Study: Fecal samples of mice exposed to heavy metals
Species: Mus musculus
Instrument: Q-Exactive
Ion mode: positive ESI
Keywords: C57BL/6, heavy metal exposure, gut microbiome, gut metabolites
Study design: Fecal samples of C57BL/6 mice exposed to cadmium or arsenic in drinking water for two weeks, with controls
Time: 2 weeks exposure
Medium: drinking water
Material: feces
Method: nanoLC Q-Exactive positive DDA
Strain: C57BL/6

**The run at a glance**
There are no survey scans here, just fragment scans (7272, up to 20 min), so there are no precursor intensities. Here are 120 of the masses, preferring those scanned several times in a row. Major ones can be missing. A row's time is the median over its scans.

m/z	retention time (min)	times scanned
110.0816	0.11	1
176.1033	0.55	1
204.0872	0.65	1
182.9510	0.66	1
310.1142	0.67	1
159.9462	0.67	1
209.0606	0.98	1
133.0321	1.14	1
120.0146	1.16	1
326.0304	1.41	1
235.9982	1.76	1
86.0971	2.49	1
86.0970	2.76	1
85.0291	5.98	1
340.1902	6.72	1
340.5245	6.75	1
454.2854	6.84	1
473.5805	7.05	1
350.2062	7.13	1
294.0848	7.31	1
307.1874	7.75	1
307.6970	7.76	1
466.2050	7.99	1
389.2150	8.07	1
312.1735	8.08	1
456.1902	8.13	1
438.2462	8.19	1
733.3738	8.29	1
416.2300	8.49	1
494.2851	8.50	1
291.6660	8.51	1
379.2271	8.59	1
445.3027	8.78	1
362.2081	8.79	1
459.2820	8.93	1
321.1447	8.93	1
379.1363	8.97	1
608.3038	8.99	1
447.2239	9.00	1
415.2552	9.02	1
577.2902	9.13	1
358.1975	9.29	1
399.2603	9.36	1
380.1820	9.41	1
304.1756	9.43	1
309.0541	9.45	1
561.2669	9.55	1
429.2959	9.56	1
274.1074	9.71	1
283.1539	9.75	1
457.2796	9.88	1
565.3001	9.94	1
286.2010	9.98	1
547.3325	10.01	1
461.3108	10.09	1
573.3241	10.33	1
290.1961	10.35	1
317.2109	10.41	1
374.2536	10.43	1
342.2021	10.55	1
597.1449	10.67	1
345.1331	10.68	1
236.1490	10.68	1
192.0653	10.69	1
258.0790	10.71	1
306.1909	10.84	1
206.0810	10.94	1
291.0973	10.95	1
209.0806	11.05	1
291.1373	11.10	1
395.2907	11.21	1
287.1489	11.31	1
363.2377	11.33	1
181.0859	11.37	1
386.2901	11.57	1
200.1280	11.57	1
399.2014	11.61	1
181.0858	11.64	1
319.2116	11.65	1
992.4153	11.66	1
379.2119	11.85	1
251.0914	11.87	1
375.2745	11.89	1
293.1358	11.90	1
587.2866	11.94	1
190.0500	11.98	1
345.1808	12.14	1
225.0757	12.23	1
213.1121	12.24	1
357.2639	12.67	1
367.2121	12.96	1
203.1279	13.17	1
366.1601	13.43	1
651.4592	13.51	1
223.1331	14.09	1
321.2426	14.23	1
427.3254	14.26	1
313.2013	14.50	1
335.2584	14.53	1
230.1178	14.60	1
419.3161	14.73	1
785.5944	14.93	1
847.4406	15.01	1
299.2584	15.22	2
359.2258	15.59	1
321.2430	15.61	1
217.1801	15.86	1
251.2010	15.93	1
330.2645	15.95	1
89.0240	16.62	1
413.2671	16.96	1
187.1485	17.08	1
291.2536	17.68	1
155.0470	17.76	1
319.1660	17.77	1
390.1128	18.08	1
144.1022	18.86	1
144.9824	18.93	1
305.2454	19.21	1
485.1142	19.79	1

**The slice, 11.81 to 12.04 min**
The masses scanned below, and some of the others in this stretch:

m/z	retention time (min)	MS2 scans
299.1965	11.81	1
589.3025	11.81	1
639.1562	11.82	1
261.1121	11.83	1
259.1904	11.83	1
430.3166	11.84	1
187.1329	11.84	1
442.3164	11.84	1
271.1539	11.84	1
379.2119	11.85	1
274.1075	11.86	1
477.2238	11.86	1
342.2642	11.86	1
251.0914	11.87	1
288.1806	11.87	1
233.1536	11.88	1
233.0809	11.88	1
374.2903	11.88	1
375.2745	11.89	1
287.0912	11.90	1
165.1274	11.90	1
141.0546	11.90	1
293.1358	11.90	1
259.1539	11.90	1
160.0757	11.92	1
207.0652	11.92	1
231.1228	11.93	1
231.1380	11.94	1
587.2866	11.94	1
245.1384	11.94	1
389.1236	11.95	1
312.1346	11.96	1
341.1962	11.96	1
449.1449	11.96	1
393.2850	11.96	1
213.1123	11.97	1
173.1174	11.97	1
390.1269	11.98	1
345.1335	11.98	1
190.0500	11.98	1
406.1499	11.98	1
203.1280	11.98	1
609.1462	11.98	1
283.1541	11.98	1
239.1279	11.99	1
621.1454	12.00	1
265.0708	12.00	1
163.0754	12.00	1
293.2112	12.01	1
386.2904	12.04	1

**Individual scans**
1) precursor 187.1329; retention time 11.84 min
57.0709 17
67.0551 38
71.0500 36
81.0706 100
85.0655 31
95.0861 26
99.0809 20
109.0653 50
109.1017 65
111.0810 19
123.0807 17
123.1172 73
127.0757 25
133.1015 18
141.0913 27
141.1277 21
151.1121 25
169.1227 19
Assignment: Ion formula C10H19O3+; adduct and structure open. Estimated probability 1.00.
Assigned peaks: 57.0709 C4H9+ | 67.0551 C5H7+ | 71.0500 C4H7O+ | 81.0706 C6H9+ | 85.0655 C5H9O+ | 95.0861 C7H11+ (C3H8O3 lost) | 99.0809 C6H11O+ (C4H8O2 lost) | 109.0653 C7H9O+ | 109.1017 C8H13+ (C2H6O3 lost) | 111.0810 C7H11O+ (C3H8O2 lost) | 123.0807 C8H11O+ | 123.1172 C9H15+ (CH2O2 + H2O lost) | 127.0757 C7H11O2+ (C3H8O lost) | 133.1015 C10H13+ (3 H2O lost) | 141.0913 C8H13O2+ (C2H6O lost) | 141.1277 C9H17O+ (CH2O2 lost) | 151.1121 C10H15O+ (2 H2O lost) | 169.1227 C10H17O2+ (H2O lost)

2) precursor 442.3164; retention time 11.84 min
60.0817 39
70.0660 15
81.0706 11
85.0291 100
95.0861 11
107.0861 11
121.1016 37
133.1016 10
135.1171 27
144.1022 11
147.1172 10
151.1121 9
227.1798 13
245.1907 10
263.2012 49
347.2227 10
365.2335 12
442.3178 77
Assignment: Level 3: CAR 17:2;O2 | C24H43NO6 | [M+H]+.
Assigned peaks: 60.0817 C3H10N+ | 70.0660 C4H8N+ | 81.0706 C6H9+ | 85.0291 C4H5O2+ | 95.0861 C7H11+ | 107.0861 C8H11+ | 121.1016 C9H13+ | 133.1016 C10H13+ | 135.1171 C10H15+ | 144.1022 C7H14NO2+ | 147.1172 C11H15+ | 151.1121 C10H15O+ | 227.1798 C17H23+ | 263.2012 C17H27O2+ | 347.2227 C21H31O4+ | 365.2335 C21H33O5+ | 442.3178 precursor

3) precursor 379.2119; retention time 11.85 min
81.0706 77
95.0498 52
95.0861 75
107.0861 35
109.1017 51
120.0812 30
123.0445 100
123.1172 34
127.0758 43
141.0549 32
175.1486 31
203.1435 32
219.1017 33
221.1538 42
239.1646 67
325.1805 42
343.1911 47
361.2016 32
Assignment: Level 4: C21H30O6 | [M+H]+.
Assigned peaks: 81.0706 C6H9+ | 95.0498 C6H7O+ | 95.0861 C7H11+ | 107.0861 C8H11+ | 109.1017 C8H13+ | 123.0445 C7H7O2+ | 123.1172 C9H15+ | 127.0758 C7H11O2+ | 141.0549 C7H9O3+ | 175.1486 C13H19+ | 203.1435 C14H19O+ | 219.1017 C13H15O3+ | 221.1538 C14H21O2+ | 239.1646 C14H23O3+ | 325.1805 C21H25O3+ (3 H2O lost) | 343.1911 C21H27O4+ (2 H2O lost) | 361.2016 C21H29O5+ (H2O lost)

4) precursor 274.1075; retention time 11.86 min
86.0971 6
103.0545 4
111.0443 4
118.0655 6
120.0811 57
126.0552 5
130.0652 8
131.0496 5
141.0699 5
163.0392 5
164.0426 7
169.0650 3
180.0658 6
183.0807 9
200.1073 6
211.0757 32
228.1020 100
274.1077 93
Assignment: Likely formula C15H15NO4 ([M+H]+, ion C15H16NO4+). Estimated probability 0.95. Likely class: Carboxylic acids and derivatives.
Assigned peaks: 118.0655 C8H8N+ | 120.0811 C8H10N+ | 126.0552 C6H8NO2+ | 130.0652 C9H8N+ | 131.0496 C9H7O+ | 141.0699 C11H9+ | 163.0392 C9H7O3+ | 180.0658 C9H10NO3+ (C6H6O lost) | 183.0807 C13H11O+ (C2H5NO3 lost) | 200.1073 C13H14NO+ (C2H2O3 lost) | 211.0757 C14H11O2+ (CH5NO2 lost) | 228.1020 C14H14NO2+ (CH2O2 lost) | 274.1077 precursor

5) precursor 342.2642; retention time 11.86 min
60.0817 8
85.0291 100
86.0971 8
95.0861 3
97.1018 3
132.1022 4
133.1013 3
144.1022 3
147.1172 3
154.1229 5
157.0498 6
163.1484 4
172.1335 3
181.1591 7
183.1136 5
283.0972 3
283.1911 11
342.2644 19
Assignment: Level 3: CAR 12:1 | C19H35NO4 | [M+H]+.
Assigned peaks: 60.0817 C3H10N+ | 85.0291 C4H5O2+ | 86.0971 C5H12N+ | 132.1022 C6H14NO2+ | 154.1229 C9H16NO+ | 157.0498 C7H9O4+ | 163.1484 C12H19+ | 181.1591 C12H21O+ | 283.1911 C16H27O4+ (C3H9N lost) | 342.2644 precursor

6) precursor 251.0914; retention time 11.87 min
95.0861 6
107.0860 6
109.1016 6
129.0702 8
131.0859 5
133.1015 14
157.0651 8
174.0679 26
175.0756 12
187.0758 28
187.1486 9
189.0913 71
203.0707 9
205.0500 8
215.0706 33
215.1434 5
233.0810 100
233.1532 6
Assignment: Likely formula C13H14O5 ([M+H]+, ion C13H15O5+). Estimated probability 0.97.
Assigned peaks: 95.0861 C7H11+ | 107.0860 C8H11+ | 129.0702 C10H9+ | 131.0859 C10H11+ | 133.1015 C10H13+ | 157.0651 C11H9O+ (C2H6O4 lost) | 174.0679 C11H10O2+• | 175.0756 C11H11O2+ (C2H4O3 lost) | 187.0758 C12H11O2+ (CH2O2 + H2O lost) | 189.0913 C12H13O2+ (CH2O3 lost) | 203.0707 C12H11O3+ (CH4O2 lost) | 205.0500 C11H9O4+ (C2H6O lost) | 215.0706 C13H11O3+ (2 H2O lost) | 233.0810 C13H13O4+ (H2O lost)

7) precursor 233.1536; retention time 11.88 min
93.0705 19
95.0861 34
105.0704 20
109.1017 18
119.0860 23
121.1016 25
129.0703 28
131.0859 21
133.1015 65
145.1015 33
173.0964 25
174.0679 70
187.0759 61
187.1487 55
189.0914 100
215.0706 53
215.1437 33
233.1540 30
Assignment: Ion formula C15H21O2+; adduct and structure open. Estimated probability 1.00.
Assigned peaks: 93.0705 C7H9+ | 95.0861 C7H11+ | 105.0704 C8H9+ | 109.1017 C8H13+ | 119.0860 C9H11+ | 121.1016 C9H13+ | 129.0703 C10H9+ | 131.0859 C10H11+ | 133.1015 C10H13+ | 145.1015 C11H13+ (C4H8O2 lost) | 173.0964 C12H13O+ (C3H8O lost) | 187.1487 C14H19+ (CH2O2 lost) | 189.0914 C12H13O2+ (C3H8 lost) | 215.1437 C15H19O+ (H2O lost) | 233.1540 precursor

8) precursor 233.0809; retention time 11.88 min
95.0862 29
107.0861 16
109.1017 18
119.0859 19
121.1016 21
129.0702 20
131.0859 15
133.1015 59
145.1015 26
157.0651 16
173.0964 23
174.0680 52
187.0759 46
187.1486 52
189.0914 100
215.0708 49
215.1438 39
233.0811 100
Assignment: Elutes with scan 6, and the two masses fit one molecule, C13H14O5, as [M+H]+ there and [M+H-H2O]+ here. That would make the ion C13H13O4+.
Assigned peaks: 119.0859 C9H11+ | 129.0702 C10H9+ | 131.0859 C10H11+ | 133.1015 C10H13+ (C3O4 lost) | 145.1015 C11H13+ (C2O4 lost) | 157.0651 C11H9O+ (C2H4O3 lost) | 174.0680 C11H10O2+• | 187.0759 C12H11O2+ (CH2O2 lost) | 189.0914 C12H13O2+ (CO2 lost) | 215.0708 C13H11O3+ (H2O lost) | 233.0811 precursor

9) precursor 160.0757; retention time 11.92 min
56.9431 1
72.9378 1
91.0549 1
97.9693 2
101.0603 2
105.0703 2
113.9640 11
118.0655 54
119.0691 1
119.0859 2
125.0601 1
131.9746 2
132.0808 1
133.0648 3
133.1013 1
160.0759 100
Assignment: Likely formula C10H9NO ([M+H]+, ion C10H10NO+). Estimated probability 0.95.
Assigned peaks: 105.0703 C8H9+ (C2HNO lost) | 118.0655 C8H8N+ (C2H2O lost) | 133.0648 C9H9O+ (HCN lost) | 160.0759 precursor

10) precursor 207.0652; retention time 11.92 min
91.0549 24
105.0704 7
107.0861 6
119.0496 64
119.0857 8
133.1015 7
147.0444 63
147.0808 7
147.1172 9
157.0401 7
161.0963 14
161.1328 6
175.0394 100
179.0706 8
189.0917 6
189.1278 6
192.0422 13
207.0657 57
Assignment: Ion formula C11H11O4+; adduct and structure open. Estimated probability 1.00. Likely class: Cinnamic acids and derivatives.
Assigned peaks: 91.0549 C7H7+ | 105.0704 C8H9+ | 107.0861 C8H11+ (C3O4 lost) | 119.0496 C8H7O+ (C3H4O3 lost) | 119.0857 C9H11+ (C2O4 lost) | 147.0444 C9H7O2+ (C2H4O2 lost) | 175.0394 C10H7O3+ (CH4O lost) | 179.0706 C10H11O3+ (CO lost) | 192.0422 C10H8O4+• | 207.0657 precursor

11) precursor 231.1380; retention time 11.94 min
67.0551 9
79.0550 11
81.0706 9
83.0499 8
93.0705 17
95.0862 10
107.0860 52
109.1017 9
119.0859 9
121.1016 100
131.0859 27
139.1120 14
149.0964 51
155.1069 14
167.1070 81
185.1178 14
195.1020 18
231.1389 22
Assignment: Ion formula C15H19O2+; adduct and structure open. Estimated probability 1.00.
Assigned peaks: 67.0551 C5H7+ | 79.0550 C6H7+ | 81.0706 C6H9+ | 83.0499 C5H7O+ | 93.0705 C7H9+ | 95.0862 C7H11+ | 107.0860 C8H11+ | 109.1017 C8H13+ | 119.0859 C9H11+ | 121.1016 C9H13+ | 131.0859 C10H11+ | 139.1120 C9H15O+ (C6H4O lost) | 149.0964 C10H13O+ (C5H6O lost) | 155.1069 C9H15O2+ (C6H4 lost) | 167.1070 C10H15O2+ (C5H4 lost) | 231.1389 precursor

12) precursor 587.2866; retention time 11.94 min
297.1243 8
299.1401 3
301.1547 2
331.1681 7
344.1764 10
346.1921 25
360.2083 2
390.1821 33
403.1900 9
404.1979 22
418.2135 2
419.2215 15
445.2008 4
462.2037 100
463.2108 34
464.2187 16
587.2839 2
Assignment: Likely formula C33H38N4O6 ([M+H]+, ion C33H39N4O6+). Estimated probability 0.91. Likely class: Tetrapyrroles and derivatives.
Assigned peaks: 297.1243 C17H17N2O3+ | 331.1681 C18H23N2O4+ | 344.1764 C22H22N3O+ | 346.1921 C22H24N3O+ | 390.1821 C23H24N3O3+ | 404.1979 C24H26N3O3+ | 462.2037 C26H28N3O5+ | 463.2108 C26H29N3O5+• | 464.2187 C26H30N3O5+ | 587.2839 precursor
Possible structures for C33H38N4O6 [M+H]+ (probability): C=CC1=C(C)C(=O)NC1=CC1=NC(=Cc2[nH]c(CC3NC(=O)C(CC)=C3C)c(C)c2CCC(=O)O)C(CCC(=O)O)=C1C (in silico), p=0.12 | not listed, p=0.88

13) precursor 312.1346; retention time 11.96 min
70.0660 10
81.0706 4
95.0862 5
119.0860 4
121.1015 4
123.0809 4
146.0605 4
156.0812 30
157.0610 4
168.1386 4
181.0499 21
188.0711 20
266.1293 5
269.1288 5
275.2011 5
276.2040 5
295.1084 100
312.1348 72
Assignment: Likely formula C17H17N3O3 ([M+H]+, ion C17H18N3O3+). Estimated probability 0.88.
Assigned peaks: 70.0660 C4H8N+ | 95.0862 C7H11+ | 121.1015 C9H13+ | 156.0812 C11H10N+ | 181.0499 C7H7N3O3+• | 188.0711 C11H10NO2+ | 266.1293 C16H16N3O+ (CH2O2 lost) | 269.1288 C16H17N2O2+ (HNCO lost) | 295.1084 C17H15N2O3+ (NH3 lost) | 312.1348 precursor

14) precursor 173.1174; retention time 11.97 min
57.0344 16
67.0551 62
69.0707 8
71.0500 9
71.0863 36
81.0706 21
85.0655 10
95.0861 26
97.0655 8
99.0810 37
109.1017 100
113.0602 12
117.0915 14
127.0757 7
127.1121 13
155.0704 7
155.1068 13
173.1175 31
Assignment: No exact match. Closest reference: FA 9:2 ([M+H]+ 155.1067), shifted by +18.0106 (+H2O). That gives C9H17O3+. The link is tentative.
Assigned peaks: 57.0344 C3H5O+ | 67.0551 C5H7+ | 69.0707 C5H9+ | 71.0500 C4H7O+ | 81.0706 C6H9+ (C3H8O3 lost) | 85.0655 C5H9O+ (C4H8O2 lost) | 95.0861 C7H11+ (C2H6O3 lost) | 97.0655 C6H9O+ (C3H8O2 lost) | 99.0810 C6H11O+ (C3H6O2 lost) | 109.1017 C8H13+ (CH2O2 + H2O lost) | 113.0602 C6H9O2+ (C3H8O lost) | 117.0915 C6H13O2+ (C3H4O lost) | 127.0757 C7H11O2+ (C2H6O lost) | 127.1121 C8H15O+ (CH2O2 lost) | 155.1068 C9H15O2+ (H2O lost) | 173.1175 precursor

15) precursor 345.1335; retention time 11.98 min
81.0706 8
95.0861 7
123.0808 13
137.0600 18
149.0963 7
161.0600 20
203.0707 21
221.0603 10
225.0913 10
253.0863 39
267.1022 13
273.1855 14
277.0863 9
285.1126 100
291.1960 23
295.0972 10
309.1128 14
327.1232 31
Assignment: Likely formula C19H20O6 ([M+H]+, ion C19H21O6+). Estimated probability 0.74.
Assigned peaks: 81.0706 C6H9+ | 95.0861 C7H11+ | 123.0808 C8H11O+ | 137.0600 C8H9O2+ | 149.0963 C10H13O+ | 161.0600 C10H9O2+ | 203.0707 C12H11O3+ | 225.0913 C15H13O2+ | 253.0863 C16H13O3+ (C3H8O3 lost) | 267.1022 C17H15O3+ (C2H6O3 lost) | 277.0863 C18H13O3+ | 285.1126 C17H17O4+ (C2H4O2 lost) | 295.0972 C18H15O4+ | 309.1128 C19H17O4+ (2 H2O lost) | 327.1232 C19H19O5+ (H2O lost)

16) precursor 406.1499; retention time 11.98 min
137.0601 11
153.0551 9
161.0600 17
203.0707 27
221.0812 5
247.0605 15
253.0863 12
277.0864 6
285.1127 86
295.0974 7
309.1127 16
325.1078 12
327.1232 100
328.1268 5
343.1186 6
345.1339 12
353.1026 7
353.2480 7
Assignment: Likely formula C20H20O8 ([M+NH4]+, ion C20H24NO8+). Estimated probability 0.97.
Assigned peaks: 137.0601 C8H9O2+ | 153.0551 C8H9O3+ | 161.0600 C10H9O2+ | 203.0707 C12H11O3+ | 221.0812 C12H13O4+ | 247.0605 C13H11O5+ | 253.0863 C16H13O3+ | 277.0864 C18H13O3+ | 285.1127 C17H17O4+ | 295.0974 C18H15O4+ | 309.1127 C19H17O4+ | 325.1078 C19H17O5+ | 327.1232 C19H19O5+ (CH5NO3 lost) | 343.1186 C19H19O6+ (CH5NO2 lost) | 345.1339 C19H21O6+ (CH3NO2 lost) | 353.1026 C20H17O6+ (2 H2O + NH3 lost)
Possible structures for C20H20O8 [M+NH4]+ (probability): COc1cc(C2Oc3c(OC)cc(CCC(=O)O)cc3C2C(=O)O)ccc1O (in silico), p=0.12 | COc1cc(C2OC(O)C3C(c4ccc(O)c(OC)c4)OC(=O)C23)ccc1O, p=0.04 | COc1cc(C2c3cc(O)c(OC)cc3C(CC(=O)O)C2C(=O)O)ccc1O, p=0.04 | not listed, p=0.80

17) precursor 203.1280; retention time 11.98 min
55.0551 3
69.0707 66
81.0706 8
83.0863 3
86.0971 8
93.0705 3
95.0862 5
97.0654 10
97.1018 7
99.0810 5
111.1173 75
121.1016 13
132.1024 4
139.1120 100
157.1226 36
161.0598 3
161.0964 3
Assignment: Likely formula C10H18O4 ([M+H]+, ion C10H19O4+). Estimated probability 0.97.
Assigned peaks: 69.0707 C5H9+ | 81.0706 C6H9+ | 95.0862 C7H11+ | 97.0654 C6H9O+ | 97.1018 C7H13+ | 99.0810 C6H11O+ | 111.1173 C8H15+ (C2H4O4 lost) | 121.1016 C9H13+ | 139.1120 C9H15O+ (CH2O2 + H2O lost) | 157.1226 C9H17O2+ (CH2O2 lost)

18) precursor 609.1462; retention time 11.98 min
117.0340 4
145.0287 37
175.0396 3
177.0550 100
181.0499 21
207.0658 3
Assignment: Ion formula probably C27H29O16+. Estimated probability 0.73.
Assigned peaks: 145.0287 C9H5O2+ | 177.0550 C10H9O3+ | 181.0499 C9H9O4+

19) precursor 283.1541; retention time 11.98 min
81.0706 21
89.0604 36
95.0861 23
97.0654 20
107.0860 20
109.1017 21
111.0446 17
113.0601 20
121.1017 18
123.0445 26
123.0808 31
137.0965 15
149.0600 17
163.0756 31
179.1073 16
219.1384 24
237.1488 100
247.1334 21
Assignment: Ion formula C15H23O5+; adduct and structure open. Estimated probability 1.00.
Assigned peaks: 81.0706 C6H9+ | 89.0604 C4H9O2+ | 95.0861 C7H11+ | 97.0654 C6H9O+ | 107.0860 C8H11+ | 109.1017 C8H13+ | 111.0446 C6H7O2+ | 113.0601 C6H9O2+ | 121.1017 C9H13+ | 123.0445 C7H7O2+ | 123.0808 C8H11O+ | 137.0965 C9H13O+ | 149.0600 C9H9O2+ | 163.0756 C10H11O2+ | 179.1073 C11H15O2+ | 219.1384 C14H19O2+ (CH2O2 + H2O lost) | 237.1488 C14H21O3+ (CH2O2 lost) | 247.1334 C15H19O3+ (2 H2O lost)

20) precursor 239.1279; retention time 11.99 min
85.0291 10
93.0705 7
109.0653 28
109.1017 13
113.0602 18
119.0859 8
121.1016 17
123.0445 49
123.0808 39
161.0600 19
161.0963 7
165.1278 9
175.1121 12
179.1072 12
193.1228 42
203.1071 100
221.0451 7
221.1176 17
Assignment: Likely formula C13H18O4 ([M+H]+, ion C13H19O4+). Estimated probability 0.80.
Assigned peaks: 85.0291 C4H5O2+ | 93.0705 C7H9+ | 109.0653 C7H9O+ | 109.1017 C8H13+ | 113.0602 C6H9O2+ | 119.0859 C9H11+ | 121.1016 C9H13+ | 123.0445 C7H7O2+ | 123.0808 C8H11O+ | 161.0600 C10H9O2+ | 161.0963 C11H13O+ (C2H6O3 lost) | 165.1278 C11H17O+ (C2H2O3 lost) | 175.1121 C12H15O+ (CH2O2 + H2O lost) | 179.1072 C11H15O2+ (C2H4O2 lost) | 193.1228 C12H17O2+ (CH2O2 lost) | 203.1071 C13H15O2+ (2 H2O lost) | 221.1176 C13H17O3+ (H2O lost)

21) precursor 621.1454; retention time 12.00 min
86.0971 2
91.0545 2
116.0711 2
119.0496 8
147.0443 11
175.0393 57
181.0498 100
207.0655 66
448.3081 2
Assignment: Ion formula probably C28H29O16+. Another ion of the same compound would help confirm this. Estimated probability 0.55.
Assigned peaks: 119.0496 C8H7O+ | 147.0443 C9H7O2+ | 175.0393 C10H7O3+ | 181.0498 C9H9O4+ | 207.0655 C11H11O4+

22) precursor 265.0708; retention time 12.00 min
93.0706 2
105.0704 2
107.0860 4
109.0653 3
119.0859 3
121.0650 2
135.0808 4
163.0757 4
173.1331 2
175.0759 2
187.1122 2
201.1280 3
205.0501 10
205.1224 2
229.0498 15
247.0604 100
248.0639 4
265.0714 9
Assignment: Likely formula C13H12O6 ([M+H]+, ion C13H13O6+). Estimated probability 0.97.
Assigned peaks: 135.0808 C9H11O+ | 163.0757 C10H11O2+ | 205.0501 C11H9O4+ (C2H4O2 lost) | 229.0498 C13H9O4+ (2 H2O lost) | 247.0604 C13H11O5+ (H2O lost) | 265.0714 precursor

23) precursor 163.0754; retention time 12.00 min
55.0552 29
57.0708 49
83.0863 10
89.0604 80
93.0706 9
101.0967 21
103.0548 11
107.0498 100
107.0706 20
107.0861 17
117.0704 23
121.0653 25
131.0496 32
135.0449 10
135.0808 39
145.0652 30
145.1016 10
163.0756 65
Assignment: Ion formula C10H11O2+; adduct and structure open. Estimated probability 1.00.
Assigned peaks: 55.0552 C4H7+ | 93.0706 C7H9+ (C3H2O2 lost) | 103.0548 C8H7+ (C2H4O2 lost) | 107.0498 C7H7O+ (C3H4O lost) | 107.0861 C8H11+ (C2O2 lost) | 117.0704 C9H9+ (CH2O2 lost) | 121.0653 C8H9O+ (C2H2O lost) | 131.0496 C9H7O+ (CH4O lost) | 135.0449 C8H7O2+ (C2H4 lost) | 135.0808 C9H11O+ (CO lost) | 145.0652 C10H9O+ (H2O lost) | 163.0756 precursor

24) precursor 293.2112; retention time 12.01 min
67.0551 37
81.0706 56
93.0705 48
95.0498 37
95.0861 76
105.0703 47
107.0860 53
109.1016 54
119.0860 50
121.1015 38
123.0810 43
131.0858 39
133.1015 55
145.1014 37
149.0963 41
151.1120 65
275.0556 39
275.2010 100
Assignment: Ion formula C18H29O3+; adduct and structure open. Estimated probability 1.00.
Assigned peaks: 67.0551 C5H7+ | 81.0706 C6H9+ | 93.0705 C7H9+ | 95.0498 C6H7O+ | 95.0861 C7H11+ | 105.0703 C8H9+ | 107.0860 C8H11+ | 109.1016 C8H13+ | 119.0860 C9H11+ | 121.1015 C9H13+ | 123.0810 C8H11O+ | 131.0858 C10H11+ | 133.1015 C10H13+ | 145.1014 C11H13+ | 149.0963 C10H13O+ | 151.1120 C10H15O+ | 275.2010 C18H27O2+ (H2O lost)

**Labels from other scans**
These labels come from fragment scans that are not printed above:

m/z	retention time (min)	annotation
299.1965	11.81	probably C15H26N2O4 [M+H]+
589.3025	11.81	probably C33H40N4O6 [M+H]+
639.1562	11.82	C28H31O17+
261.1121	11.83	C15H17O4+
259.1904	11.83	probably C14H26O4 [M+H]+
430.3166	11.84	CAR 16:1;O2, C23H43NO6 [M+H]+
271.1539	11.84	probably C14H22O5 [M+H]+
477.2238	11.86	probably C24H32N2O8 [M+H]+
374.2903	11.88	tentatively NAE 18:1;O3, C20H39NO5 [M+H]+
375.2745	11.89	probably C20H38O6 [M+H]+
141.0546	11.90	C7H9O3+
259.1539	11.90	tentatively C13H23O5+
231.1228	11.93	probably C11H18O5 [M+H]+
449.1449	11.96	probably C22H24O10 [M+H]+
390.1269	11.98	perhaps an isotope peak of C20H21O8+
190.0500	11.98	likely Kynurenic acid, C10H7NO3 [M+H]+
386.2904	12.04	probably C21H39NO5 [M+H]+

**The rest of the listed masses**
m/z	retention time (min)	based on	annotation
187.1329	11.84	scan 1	C10H19O3+
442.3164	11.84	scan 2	CAR 17:2;O2, C24H43NO6 [M+H]+
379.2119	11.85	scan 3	probably C21H30O6 [M+H]+
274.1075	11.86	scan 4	probably C15H15NO4 [M+H]+
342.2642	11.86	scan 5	CAR 12:1, C19H35NO4 [M+H]+
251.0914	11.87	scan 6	probably C13H14O5 [M+H]+
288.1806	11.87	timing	probably [M+NH4]+ of the molecule that gives 271.1539 (C14H22O5)
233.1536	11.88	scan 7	C15H21O2+
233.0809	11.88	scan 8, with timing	probably [M+H-H2O]+ of the molecule that gives 251.0914 (C13H14O5)
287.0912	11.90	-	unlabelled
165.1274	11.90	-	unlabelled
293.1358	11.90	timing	probably [M+Na]+ of the molecule that gives 271.1539 (C14H22O5)
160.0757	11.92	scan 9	probably C10H9NO [M+H]+
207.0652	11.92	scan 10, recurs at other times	C11H11O4+ (perhaps background, or a peak's tail)
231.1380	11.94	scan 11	C15H19O2+
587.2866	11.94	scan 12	probably C33H38N4O6 [M+H]+
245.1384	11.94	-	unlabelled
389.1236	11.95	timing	probably [M+H]+ of the molecule that gives 406.1499 (C20H20O8)
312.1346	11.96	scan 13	probably C17H17N3O3 [M+H]+
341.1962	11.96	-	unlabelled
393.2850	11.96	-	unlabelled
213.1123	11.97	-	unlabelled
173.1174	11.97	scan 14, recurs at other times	C9H17O3+ (perhaps background, or a peak's tail)
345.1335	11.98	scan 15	probably C19H20O6 [M+H]+
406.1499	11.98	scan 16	probably C20H20O8 [M+NH4]+
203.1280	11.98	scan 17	probably C10H18O4 [M+H]+
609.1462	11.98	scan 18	tentatively C27H29O16+
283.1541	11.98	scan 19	C15H23O5+
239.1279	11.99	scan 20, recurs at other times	probably C13H18O4 [M+H]+ (perhaps background, or a peak's tail)
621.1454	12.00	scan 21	tentatively C28H29O16+
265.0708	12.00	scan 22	probably C13H12O6 [M+H]+
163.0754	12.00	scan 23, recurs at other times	C10H11O2+ (perhaps background, or a peak's tail)
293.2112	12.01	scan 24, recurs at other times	C18H29O3+ (perhaps background, or a peak's tail)

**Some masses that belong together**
- At 11.84 min, 3 masses probably come from one molecule, C14H22O5: 271.1539 [M+H]+, 293.1358 [M+Na]+ and 288.1806 [M+NH4]+.
- At 11.87 min, 2 masses probably come from one molecule, C13H14O5: 251.0914 [M+H]+ and 233.0809 [M+H-H2O]+.
- At 11.98 min, 2 masses probably come from one molecule, C20H20O8: 406.1499 [M+NH4]+ and 389.1236 [M+H]+.